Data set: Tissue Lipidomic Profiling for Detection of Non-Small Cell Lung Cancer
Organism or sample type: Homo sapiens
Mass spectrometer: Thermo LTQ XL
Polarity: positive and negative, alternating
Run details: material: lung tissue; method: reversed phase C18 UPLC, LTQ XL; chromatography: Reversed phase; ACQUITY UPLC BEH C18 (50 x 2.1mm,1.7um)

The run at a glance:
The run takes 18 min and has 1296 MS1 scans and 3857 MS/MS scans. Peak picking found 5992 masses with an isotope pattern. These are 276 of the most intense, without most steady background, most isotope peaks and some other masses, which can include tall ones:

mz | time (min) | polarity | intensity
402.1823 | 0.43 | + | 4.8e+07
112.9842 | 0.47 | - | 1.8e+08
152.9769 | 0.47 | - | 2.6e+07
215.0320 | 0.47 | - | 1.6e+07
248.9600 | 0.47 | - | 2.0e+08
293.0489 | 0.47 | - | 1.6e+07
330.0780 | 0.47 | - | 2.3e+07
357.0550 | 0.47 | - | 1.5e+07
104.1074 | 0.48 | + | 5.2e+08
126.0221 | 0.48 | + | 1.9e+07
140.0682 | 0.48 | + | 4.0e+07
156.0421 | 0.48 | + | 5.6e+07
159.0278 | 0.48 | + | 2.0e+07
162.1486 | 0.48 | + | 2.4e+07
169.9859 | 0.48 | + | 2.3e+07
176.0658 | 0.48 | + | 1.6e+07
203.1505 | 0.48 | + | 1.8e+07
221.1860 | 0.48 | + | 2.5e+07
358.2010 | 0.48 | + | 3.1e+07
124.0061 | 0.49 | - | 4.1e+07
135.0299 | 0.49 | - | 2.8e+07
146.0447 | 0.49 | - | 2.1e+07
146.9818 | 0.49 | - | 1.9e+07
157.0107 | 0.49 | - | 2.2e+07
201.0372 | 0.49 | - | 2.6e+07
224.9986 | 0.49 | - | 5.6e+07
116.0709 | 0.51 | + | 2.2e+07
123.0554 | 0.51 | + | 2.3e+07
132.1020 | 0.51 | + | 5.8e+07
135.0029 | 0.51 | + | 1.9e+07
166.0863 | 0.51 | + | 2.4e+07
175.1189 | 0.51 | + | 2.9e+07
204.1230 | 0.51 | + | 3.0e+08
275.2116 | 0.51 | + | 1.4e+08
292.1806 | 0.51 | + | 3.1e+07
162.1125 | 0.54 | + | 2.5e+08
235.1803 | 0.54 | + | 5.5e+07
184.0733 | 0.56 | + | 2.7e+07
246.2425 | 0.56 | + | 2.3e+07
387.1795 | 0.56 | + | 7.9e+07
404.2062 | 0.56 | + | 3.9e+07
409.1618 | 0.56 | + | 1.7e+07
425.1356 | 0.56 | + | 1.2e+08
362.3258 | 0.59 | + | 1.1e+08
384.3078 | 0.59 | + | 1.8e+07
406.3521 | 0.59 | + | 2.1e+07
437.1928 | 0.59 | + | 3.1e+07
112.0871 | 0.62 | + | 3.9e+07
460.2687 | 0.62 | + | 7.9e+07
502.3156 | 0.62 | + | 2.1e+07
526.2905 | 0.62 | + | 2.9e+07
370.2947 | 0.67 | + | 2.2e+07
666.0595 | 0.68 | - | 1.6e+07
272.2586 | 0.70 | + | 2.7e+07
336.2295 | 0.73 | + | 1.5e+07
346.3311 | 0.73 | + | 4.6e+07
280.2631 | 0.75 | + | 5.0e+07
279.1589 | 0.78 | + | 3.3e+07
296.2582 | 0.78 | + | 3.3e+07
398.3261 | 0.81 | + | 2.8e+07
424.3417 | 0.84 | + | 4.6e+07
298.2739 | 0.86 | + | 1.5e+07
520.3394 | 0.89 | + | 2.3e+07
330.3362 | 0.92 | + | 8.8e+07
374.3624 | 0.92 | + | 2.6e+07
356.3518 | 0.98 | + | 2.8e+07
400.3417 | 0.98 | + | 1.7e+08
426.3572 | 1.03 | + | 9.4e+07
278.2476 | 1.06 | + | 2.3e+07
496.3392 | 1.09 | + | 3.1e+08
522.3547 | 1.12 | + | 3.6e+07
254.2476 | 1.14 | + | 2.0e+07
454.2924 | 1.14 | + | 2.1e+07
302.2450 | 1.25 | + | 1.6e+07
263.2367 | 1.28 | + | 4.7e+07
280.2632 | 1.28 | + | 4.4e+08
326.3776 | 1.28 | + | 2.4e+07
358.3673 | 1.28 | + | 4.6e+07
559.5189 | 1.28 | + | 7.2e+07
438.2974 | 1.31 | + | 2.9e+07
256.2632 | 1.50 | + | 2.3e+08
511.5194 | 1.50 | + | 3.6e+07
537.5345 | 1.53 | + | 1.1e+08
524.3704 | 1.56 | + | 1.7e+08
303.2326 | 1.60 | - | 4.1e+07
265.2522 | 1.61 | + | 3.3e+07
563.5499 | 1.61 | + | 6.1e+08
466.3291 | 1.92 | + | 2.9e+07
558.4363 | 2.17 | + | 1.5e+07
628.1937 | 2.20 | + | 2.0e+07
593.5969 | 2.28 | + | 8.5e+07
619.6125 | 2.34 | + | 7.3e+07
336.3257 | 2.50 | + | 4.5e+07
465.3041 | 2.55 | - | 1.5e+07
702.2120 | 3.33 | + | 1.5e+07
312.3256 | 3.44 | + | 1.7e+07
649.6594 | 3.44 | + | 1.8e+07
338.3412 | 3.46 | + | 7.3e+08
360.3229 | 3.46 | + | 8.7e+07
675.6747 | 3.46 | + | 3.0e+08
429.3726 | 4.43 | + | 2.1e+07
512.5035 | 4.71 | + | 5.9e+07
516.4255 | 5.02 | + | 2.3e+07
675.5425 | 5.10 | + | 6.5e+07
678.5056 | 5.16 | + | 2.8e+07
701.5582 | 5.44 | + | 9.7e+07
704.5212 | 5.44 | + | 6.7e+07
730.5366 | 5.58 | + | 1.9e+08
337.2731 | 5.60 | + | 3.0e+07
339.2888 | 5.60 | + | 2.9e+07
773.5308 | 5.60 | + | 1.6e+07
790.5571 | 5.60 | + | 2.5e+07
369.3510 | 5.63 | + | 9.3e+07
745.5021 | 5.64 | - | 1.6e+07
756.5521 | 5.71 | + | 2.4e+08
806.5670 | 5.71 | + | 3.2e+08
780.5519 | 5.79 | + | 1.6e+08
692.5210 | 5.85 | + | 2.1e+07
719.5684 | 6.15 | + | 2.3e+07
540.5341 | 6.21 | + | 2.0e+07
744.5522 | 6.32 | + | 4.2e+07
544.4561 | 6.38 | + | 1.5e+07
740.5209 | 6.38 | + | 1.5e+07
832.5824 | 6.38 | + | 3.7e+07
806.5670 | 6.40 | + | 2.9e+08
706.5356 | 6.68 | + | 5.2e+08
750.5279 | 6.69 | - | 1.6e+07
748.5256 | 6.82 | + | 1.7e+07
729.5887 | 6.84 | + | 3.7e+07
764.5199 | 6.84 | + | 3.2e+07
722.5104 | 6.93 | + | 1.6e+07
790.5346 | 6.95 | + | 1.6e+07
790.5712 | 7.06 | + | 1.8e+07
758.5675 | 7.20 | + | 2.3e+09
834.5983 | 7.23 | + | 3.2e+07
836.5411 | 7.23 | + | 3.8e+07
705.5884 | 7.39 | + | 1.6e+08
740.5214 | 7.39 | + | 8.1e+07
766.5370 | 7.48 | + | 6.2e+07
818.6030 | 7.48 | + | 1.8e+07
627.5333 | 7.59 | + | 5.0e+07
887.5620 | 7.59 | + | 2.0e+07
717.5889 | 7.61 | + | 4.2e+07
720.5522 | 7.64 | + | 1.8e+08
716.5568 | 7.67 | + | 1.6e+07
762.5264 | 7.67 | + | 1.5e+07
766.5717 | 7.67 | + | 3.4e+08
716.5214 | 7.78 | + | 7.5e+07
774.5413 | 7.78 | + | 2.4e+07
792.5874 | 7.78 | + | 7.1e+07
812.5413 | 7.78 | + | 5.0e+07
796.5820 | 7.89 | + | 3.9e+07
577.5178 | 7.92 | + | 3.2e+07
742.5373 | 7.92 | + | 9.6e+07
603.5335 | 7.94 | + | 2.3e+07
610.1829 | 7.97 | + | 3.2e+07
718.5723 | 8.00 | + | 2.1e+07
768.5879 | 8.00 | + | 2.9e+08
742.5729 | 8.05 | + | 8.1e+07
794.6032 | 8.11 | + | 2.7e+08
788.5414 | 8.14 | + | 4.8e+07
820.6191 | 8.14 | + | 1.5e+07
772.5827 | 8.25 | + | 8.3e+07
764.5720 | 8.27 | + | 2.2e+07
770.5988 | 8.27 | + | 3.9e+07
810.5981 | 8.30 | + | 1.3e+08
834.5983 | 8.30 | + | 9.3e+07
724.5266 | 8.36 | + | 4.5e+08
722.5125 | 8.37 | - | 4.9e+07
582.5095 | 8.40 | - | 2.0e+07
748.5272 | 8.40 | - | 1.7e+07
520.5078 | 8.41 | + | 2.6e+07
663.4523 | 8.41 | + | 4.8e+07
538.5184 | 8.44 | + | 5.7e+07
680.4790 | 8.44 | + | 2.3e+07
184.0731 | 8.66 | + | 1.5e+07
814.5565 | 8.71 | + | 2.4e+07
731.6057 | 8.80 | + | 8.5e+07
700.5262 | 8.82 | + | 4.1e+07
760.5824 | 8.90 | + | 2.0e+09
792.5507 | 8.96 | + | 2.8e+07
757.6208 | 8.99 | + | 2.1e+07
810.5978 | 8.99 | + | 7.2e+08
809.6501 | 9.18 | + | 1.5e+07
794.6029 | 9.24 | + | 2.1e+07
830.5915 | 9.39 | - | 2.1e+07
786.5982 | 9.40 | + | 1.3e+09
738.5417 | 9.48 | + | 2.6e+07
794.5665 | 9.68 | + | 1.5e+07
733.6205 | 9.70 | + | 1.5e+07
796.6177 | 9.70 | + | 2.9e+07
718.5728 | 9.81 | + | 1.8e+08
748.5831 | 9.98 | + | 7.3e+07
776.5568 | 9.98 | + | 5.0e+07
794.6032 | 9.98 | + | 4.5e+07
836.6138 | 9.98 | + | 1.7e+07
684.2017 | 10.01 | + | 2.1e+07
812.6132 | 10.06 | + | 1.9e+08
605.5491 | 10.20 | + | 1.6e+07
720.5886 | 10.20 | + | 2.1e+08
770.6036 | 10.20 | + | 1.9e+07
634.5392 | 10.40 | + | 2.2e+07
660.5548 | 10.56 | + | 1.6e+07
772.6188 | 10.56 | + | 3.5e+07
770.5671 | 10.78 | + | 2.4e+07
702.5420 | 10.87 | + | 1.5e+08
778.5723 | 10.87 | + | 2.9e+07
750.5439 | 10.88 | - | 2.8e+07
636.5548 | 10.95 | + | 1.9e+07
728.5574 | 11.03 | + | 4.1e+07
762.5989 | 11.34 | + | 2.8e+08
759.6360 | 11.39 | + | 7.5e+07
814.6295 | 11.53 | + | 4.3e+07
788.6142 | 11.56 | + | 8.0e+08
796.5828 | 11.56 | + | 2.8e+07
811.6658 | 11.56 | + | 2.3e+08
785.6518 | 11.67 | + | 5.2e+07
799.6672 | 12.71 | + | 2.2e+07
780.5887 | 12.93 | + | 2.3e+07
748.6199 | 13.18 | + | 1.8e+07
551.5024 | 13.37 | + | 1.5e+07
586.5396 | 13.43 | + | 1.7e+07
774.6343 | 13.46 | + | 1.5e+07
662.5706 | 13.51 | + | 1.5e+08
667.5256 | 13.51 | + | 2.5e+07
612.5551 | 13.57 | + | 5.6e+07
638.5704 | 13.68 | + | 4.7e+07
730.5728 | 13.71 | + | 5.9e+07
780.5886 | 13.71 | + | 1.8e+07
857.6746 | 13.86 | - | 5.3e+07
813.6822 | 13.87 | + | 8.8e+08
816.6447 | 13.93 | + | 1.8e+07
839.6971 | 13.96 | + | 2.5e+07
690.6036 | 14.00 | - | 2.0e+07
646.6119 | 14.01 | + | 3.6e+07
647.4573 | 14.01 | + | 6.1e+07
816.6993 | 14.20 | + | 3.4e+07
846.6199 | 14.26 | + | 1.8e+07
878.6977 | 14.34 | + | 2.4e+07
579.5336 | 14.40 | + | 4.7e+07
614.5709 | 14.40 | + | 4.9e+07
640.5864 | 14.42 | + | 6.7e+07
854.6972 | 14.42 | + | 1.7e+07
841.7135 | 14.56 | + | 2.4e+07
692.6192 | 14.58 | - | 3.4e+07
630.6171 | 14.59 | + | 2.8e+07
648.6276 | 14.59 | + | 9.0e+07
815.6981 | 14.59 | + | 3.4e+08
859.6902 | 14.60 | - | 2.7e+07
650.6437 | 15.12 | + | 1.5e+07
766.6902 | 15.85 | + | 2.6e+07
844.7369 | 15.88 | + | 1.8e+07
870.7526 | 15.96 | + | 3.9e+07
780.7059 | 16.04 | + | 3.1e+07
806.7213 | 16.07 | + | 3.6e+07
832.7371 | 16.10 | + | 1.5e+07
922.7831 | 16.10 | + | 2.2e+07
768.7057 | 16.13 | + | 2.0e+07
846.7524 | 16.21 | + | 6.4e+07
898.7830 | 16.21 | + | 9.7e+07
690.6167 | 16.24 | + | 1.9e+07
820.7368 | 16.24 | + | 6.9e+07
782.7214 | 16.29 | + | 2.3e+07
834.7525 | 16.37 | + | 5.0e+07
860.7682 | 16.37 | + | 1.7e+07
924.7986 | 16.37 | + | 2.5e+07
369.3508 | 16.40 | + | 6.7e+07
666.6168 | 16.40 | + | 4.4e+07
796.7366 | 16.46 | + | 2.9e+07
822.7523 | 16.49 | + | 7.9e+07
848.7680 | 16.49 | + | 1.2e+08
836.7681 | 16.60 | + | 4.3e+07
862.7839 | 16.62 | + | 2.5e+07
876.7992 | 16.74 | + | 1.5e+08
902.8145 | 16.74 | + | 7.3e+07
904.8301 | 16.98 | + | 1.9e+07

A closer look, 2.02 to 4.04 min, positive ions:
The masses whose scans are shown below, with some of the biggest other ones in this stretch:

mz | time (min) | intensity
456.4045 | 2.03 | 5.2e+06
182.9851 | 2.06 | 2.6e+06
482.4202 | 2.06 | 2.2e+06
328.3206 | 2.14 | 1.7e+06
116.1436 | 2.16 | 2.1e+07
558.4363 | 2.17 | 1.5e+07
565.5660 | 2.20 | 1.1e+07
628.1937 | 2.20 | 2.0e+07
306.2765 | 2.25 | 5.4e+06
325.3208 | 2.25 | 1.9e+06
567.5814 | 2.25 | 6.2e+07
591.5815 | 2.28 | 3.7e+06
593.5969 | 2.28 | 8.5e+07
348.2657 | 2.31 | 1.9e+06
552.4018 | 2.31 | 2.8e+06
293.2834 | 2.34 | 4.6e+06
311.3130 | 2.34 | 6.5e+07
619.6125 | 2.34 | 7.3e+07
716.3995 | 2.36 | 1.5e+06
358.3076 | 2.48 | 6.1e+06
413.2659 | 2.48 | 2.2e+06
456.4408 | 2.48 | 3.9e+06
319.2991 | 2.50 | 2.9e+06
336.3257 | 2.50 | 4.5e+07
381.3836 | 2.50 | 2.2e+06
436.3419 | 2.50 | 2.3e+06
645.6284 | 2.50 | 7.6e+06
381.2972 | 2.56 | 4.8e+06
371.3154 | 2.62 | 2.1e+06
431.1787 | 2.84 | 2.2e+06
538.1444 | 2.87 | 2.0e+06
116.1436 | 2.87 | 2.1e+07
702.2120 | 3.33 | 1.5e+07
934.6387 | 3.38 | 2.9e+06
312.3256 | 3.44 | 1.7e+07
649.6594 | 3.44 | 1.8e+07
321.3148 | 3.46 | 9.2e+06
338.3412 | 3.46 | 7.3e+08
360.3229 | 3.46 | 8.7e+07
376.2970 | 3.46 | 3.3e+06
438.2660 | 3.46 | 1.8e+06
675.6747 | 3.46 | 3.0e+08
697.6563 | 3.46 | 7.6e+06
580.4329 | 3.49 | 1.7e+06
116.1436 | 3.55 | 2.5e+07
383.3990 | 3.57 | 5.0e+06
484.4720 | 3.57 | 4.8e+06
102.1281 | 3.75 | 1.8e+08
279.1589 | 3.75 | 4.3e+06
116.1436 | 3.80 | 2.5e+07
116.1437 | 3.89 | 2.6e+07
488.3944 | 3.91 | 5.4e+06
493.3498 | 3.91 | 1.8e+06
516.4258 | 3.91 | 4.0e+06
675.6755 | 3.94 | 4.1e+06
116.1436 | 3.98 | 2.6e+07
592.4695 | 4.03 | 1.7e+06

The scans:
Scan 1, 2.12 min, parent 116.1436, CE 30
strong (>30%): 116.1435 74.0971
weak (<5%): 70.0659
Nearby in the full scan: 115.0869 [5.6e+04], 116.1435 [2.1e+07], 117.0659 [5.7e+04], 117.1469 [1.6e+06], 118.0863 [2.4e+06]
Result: Likely formula C7H17N ([M+H]+, ion C7H18N+). Class: Organonitrogen compounds.
Candidates for C7H17N [M+H]+, with the chance of each: Butylisopropylamine, CCCCNC(C)C, p=9%; methanidyl(dipropyl)azanium, [CH2-][NH+](CCC)CCC, p=3%; not listed, p=88%
Peak assignments: 74.0971 C4H12N+ loss of C3H6; 116.1435 C7H18N+ precursor

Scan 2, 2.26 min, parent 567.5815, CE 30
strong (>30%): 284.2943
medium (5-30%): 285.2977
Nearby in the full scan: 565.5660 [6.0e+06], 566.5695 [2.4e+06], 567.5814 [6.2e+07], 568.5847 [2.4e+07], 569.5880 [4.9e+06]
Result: Ion formula probably C36H75N2O2+.
Peak assignments: 284.2943 C18H38NO+

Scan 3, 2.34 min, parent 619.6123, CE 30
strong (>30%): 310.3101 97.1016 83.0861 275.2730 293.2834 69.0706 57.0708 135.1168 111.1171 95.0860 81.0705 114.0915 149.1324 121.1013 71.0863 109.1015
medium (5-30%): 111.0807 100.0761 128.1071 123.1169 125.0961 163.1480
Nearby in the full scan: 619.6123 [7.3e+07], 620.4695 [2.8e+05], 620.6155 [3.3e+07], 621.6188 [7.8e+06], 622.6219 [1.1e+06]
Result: Ion formula probably C40H79N2O2+. Class: Fatty Acyls.
Peak assignments: 57.0708 C4H9+; 69.0706 C5H9+; 71.0863 C5H11+; 81.0705 C6H9+; 83.0861 C6H11+; 95.0860 C7H11+; 97.1016 C7H13+; 100.0761 C5H10NO+; 109.1015 C8H13+; 111.0807 C7H11O+; 111.1171 C8H15+; 114.0915 C6H12NO+; 121.1013 C9H13+; 123.1169 C9H15+; 125.0961 C8H13O+; 128.1071 C7H14NO+; 135.1168 C10H15+; 149.1324 C11H17+; 163.1480 C12H19+; 275.2730 C20H35+; 293.2834 C20H37O+; 310.3101 C20H40NO+

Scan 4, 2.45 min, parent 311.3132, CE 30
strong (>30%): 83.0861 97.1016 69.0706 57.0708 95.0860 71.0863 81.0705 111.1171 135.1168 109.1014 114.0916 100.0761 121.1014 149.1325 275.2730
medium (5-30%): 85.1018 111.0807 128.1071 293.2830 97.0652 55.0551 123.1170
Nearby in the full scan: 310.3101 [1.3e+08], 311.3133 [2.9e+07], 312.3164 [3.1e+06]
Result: Fragments with one fitting formula: 111.1171 C8H15+, 111.0807 C7H11O+, 109.1014 C8H13+, 100.0761 C5H10NO+, 97.1016 C7H13+, 97.0652 C6H9O+, 95.0860 C7H11+, 85.1018 C6H13+.

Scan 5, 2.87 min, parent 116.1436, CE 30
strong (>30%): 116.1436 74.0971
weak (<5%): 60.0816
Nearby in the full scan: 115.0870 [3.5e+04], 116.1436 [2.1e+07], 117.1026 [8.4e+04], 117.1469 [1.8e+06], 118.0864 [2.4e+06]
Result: Likely formula C7H17N ([M+H]+, ion C7H18N+). Class: Organonitrogen compounds.
Candidates for C7H17N [M+H]+, with the chance of each: Butylisopropylamine, CCCCNC(C)C, p=9%; methanidyl(dipropyl)azanium, [CH2-][NH+](CCC)CCC, p=3%; not listed, p=88%
Peak assignments: 60.0816 C3H10N+ loss of C4H8; 74.0971 C4H12N+ loss of C3H6; 116.1436 C7H18N+ precursor

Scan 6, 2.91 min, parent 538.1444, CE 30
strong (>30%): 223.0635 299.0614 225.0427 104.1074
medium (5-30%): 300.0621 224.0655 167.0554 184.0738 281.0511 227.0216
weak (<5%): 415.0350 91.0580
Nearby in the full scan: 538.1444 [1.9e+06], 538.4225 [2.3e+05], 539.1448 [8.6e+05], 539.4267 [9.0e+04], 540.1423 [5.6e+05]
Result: Reads as siloxane background ion.

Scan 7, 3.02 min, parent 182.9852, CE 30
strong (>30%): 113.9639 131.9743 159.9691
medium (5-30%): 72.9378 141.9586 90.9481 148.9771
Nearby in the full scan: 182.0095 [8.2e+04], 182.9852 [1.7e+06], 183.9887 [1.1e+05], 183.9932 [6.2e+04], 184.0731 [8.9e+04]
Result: Reads as inorganic or metal-containing ion.

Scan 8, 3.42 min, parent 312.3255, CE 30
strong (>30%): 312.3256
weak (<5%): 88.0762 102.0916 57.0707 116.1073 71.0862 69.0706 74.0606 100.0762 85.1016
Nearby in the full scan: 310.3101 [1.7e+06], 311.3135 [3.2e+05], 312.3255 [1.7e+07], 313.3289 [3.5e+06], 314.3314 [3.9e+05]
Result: [M+H]+ of C20H41NO; a weak lead is Icosanamide, CCCCCCCCCCCCCCCCCCCC(N)=O or something close to it. Class: Fatty Acyls.
Candidates for C20H41NO [M+H]+, with the chance of each: Icosanamide, CCCCCCCCCCCCCCCCCCCC(N)=O, p=35%; not listed, p=65%
Peak assignments: 57.0707 C4H9+; 69.0706 C5H9+; 71.0862 C5H11+; 74.0606 C3H8NO+; 85.1016 C6H13+; 88.0762 C4H10NO+; 100.0762 C5H10NO+; 102.0916 C5H12NO+; 116.1073 C6H14NO+ loss of C14H28; 312.3256 C20H42NO+ precursor

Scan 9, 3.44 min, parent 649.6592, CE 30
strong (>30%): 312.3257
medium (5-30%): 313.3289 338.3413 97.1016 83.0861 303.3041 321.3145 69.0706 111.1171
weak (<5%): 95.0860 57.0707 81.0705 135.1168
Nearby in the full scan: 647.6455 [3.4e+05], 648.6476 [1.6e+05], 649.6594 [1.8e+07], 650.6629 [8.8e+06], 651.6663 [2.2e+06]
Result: Candidate ion formulas, none certain: C42H85N2O2+, score 0.38. Fragments with one fitting formula: 111.1171 C8H15+, 97.1016 C7H13+, 83.0861 C6H11+.

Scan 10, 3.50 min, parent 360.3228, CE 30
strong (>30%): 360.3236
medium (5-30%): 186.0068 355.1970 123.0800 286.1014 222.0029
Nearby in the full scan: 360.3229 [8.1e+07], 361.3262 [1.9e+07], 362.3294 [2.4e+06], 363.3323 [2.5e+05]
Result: Composition C22H43NNaO+; not identified further. Another ion of the same compound would help confirm this.

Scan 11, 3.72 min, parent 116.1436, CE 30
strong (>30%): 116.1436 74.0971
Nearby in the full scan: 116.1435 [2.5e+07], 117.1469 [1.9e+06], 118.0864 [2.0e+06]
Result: Likely formula C7H17N ([M+H]+, ion C7H18N+). Class: Organonitrogen compounds.
Candidates for C7H17N [M+H]+, with the chance of each: Butylisopropylamine, CCCCNC(C)C, p=9%; methanidyl(dipropyl)azanium, [CH2-][NH+](CCC)CCC, p=3%; not listed, p=88%
Peak assignments: 74.0971 C4H12N+ loss of C3H6; 116.1436 C7H18N+ precursor

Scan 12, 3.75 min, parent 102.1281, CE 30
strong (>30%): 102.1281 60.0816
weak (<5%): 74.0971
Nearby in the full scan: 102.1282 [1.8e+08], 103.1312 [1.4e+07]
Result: Ion formula probably C6H16N+. This spectrum alone may not be enough to confirm it.
Peak assignments: 60.0816 C3H10N+ loss of C3H6; 74.0971 C4H12N+ loss of C2H4; 102.1281 C6H16N+ precursor

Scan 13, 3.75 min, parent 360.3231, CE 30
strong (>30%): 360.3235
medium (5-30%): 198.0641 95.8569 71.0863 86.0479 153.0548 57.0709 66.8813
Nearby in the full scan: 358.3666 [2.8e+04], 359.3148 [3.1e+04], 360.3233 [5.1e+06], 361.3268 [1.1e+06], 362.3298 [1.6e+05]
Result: Composition C22H43NNaO+; not identified further. Another ion of the same compound would help confirm this.

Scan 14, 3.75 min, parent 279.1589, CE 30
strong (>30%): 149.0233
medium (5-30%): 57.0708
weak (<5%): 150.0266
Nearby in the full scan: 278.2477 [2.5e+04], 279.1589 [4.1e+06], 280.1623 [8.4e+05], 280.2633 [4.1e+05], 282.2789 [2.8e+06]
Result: Likely formula C16H22O4 ([M+H]+, ion C16H23O4+).
Peak assignments: 57.0708 C4H9+; 149.0233 C8H5O3+ loss of C8H18O

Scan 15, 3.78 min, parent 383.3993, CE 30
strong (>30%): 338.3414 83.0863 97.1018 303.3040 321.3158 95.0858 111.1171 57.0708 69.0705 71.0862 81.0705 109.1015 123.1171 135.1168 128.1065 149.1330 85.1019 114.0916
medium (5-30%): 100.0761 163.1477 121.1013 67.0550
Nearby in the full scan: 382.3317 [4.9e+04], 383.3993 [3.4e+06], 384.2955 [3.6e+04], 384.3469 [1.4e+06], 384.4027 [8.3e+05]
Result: Precursor loses C2H7N to 338.3414. Fragments with one fitting formula: 163.1477 C12H19+, 149.1330 C11H17+, 135.1168 C10H15+, 123.1171 C9H15+, 121.1013 C9H13+, 114.0916 C6H12NO+, 111.1171 C8H15+, 109.1015 C8H13+, 100.0761 C5H10NO+, 95.0858 C7H11+.

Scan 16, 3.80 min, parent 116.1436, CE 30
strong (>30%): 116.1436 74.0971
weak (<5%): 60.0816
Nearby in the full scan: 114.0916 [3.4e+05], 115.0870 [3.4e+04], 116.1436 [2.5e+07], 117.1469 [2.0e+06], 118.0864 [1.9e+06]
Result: Likely formula C7H17N ([M+H]+, ion C7H18N+).
Candidates for C7H17N [M+H]+, with the chance of each: Butylisopropylamine, CCCCNC(C)C, p=9%; methanidyl(dipropyl)azanium, [CH2-][NH+](CCC)CCC, p=3%; not listed, p=88%
Peak assignments: 60.0816 C3H10N+ loss of C4H8; 74.0971 C4H12N+ loss of C3H6; 116.1436 C7H18N+ precursor

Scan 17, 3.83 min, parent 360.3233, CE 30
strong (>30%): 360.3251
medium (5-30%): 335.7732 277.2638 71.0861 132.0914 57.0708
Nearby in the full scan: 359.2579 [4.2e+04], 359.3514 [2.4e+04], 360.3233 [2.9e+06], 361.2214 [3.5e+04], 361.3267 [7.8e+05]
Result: Composition C22H43NNaO+; not identified further. Class: Fatty Acyls. Another ion of the same compound would help confirm this.
Peak assignments: 57.0708 C4H9+; 71.0861 C5H11+; 360.3251 C22H43NNaO+ precursor

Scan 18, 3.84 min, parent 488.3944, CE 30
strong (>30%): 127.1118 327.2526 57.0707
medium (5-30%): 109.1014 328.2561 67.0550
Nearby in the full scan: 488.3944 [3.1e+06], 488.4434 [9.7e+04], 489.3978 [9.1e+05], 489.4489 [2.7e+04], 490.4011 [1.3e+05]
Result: Ion formula probably C27H54NO6+.
Peak assignments: 57.0707 C4H9+; 67.0550 C5H7+; 109.1014 C8H13+; 127.1118 C8H15O+; 327.2526 C19H35O4+ loss of C8H19NO2

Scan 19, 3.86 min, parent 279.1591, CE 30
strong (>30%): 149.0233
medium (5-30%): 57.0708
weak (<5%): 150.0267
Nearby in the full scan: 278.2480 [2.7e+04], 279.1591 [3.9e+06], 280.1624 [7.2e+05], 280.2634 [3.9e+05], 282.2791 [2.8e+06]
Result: Likely formula C16H22O4 ([M+H]+, ion C16H23O4+). Class: Benzene and substituted derivatives.
Peak assignments: 57.0708 C4H9+; 149.0233 C8H5O3+ loss of C8H18O

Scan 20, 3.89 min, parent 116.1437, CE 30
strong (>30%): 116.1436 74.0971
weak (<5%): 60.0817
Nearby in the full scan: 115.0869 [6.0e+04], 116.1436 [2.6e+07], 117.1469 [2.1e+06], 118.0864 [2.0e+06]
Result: Ion formula probably C7H18N+. This spectrum alone may not be enough to confirm it.
Candidates for C7H17N [M+H]+, with the chance of each: Butylisopropylamine, CCCCNC(C)C, p=12%; not listed, p=88%
Peak assignments: 60.0817 C3H10N+ loss of C4H8; 74.0971 C4H12N+ loss of C3H6; 116.1436 C7H18N+ precursor

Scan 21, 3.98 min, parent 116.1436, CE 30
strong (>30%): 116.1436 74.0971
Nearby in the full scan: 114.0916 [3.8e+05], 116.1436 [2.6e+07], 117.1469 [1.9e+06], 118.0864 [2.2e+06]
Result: Likely formula C7H17N ([M+H]+, ion C7H18N+). Class: Organonitrogen compounds.
Candidates for C7H17N [M+H]+, with the chance of each: Butylisopropylamine, CCCCNC(C)C, p=9%; methanidyl(dipropyl)azanium, [CH2-][NH+](CCC)CCC, p=3%; not listed, p=88%
Peak assignments: 74.0971 C4H12N+ loss of C3H6; 116.1436 C7H18N+ precursor

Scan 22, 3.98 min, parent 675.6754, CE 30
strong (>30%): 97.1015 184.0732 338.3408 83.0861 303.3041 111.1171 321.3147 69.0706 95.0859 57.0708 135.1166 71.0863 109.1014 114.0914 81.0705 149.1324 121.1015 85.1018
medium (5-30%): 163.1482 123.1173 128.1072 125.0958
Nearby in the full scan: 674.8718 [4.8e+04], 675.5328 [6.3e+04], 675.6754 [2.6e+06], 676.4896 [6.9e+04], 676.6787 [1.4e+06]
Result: Possibly a dimer of the ion at 338.3408. Fragments with one fitting formula: 163.1482 C12H19+, 149.1324 C11H17+, 135.1166 C10H15+, 128.1072 C7H14NO+, 125.0958 C8H13O+, 123.1173 C9H15+, 121.1015 C9H13+, 114.0914 C6H12NO+, 111.1171 C8H15+, 109.1014 C8H13+, 97.1015 C7H13+, 95.0859 C7H11+, 83.0861 C6H11+.

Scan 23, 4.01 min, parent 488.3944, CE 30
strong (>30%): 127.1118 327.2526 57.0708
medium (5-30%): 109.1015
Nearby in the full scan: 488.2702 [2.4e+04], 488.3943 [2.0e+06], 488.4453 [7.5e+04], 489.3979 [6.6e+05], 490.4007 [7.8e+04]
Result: Ion formula probably C27H54NO6+.
Peak assignments: 57.0708 C4H9+; 109.1015 C8H13+; 127.1118 C8H15O+; 327.2526 C19H35O4+ loss of C8H19NO2

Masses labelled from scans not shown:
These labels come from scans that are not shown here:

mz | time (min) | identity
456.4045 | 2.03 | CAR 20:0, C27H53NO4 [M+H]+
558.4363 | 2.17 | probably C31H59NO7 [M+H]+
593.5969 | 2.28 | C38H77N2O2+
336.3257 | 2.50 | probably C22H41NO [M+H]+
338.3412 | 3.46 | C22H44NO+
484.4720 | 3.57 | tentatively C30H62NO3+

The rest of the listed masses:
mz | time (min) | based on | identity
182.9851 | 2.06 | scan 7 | probably an inorganic or metal-containing ion
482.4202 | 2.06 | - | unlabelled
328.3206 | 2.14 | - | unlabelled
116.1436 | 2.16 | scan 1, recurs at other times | probably C7H17N [M+H]+ (perhaps background, or a peak's tail)
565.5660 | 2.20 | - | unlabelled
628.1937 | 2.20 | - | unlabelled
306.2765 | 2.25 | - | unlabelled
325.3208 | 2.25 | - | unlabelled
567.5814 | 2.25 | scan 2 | tentatively C36H75N2O2+
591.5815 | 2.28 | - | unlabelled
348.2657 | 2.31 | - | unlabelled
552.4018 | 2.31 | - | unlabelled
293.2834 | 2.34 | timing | probably an in-source fragment of the molecule that gives 619.6125 (tentatively C40H79N2O2+)
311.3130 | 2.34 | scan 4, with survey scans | probably an isotope peak of 310.3100
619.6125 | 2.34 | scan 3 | tentatively C40H79N2O2+
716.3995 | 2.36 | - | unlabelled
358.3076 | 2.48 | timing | probably [M+Na]+ of the molecule that gives 336.3257 (C22H41NO)
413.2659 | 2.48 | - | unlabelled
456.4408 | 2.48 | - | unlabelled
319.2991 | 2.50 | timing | probably [M+H-NH3]+ of the molecule that gives 336.3257 (C22H41NO)
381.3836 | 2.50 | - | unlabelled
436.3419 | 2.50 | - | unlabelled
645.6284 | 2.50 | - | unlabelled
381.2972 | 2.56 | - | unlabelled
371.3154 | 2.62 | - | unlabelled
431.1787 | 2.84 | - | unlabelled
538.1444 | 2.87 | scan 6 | probably a siloxane background ion
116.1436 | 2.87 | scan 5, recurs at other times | probably C7H17N [M+H]+ (perhaps background, or a peak's tail)
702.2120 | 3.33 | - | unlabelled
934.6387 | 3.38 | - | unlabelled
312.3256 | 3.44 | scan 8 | tentatively Icosanamide or an isomer, C20H41NO [M+H]+
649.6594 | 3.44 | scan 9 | unlabelled
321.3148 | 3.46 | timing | probably [M+H-NH3]+ of the molecule that gives 338.3412 (C22H43NO)
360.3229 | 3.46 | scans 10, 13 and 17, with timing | probably [M+Na]+ of the molecule that gives 338.3412 (C22H43NO)
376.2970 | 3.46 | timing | probably [M+K]+ of the molecule that gives 338.3412 (C22H43NO)
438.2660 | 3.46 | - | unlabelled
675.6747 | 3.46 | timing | probably [2M+H]+ of the molecule that gives 338.3412 (C22H43NO)
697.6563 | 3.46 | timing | probably [2M+Na]+ of the molecule that gives 338.3412 (C22H43NO)
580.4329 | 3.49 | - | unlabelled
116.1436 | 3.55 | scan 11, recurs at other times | probably C7H17N [M+H]+ (perhaps background, or a peak's tail)
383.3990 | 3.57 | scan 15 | unlabelled
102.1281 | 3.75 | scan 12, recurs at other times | tentatively C6H16N+ (perhaps background, or a peak's tail)
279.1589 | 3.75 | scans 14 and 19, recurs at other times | probably C16H22O4 [M+H]+ (perhaps background, or a peak's tail)
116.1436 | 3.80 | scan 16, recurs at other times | probably C7H17N [M+H]+ (perhaps background, or a peak's tail)
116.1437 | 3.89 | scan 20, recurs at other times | tentatively C7H18N+ (perhaps background, or a peak's tail)
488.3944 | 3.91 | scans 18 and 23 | tentatively C27H54NO6+
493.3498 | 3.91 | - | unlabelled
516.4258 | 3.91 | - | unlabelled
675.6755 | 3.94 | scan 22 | unlabelled
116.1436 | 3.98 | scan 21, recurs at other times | probably C7H17N [M+H]+ (perhaps background, or a peak's tail)
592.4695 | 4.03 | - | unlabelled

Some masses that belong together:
- At 2.50 min, 3 masses probably come from one molecule, C22H41NO: 336.3257 [M+H]+, 358.3076 [M+Na]+ and 319.2991 [M+H-NH3]+.
- At 3.46 min, 6 masses probably come from one molecule, C22H43NO: 338.3412 [M+H]+, 360.3229 [M+Na]+, 376.2970 [M+K]+, 675.6747 [2M+H]+, 697.6563 [2M+Na]+ and 321.3148 [M+H-NH3]+.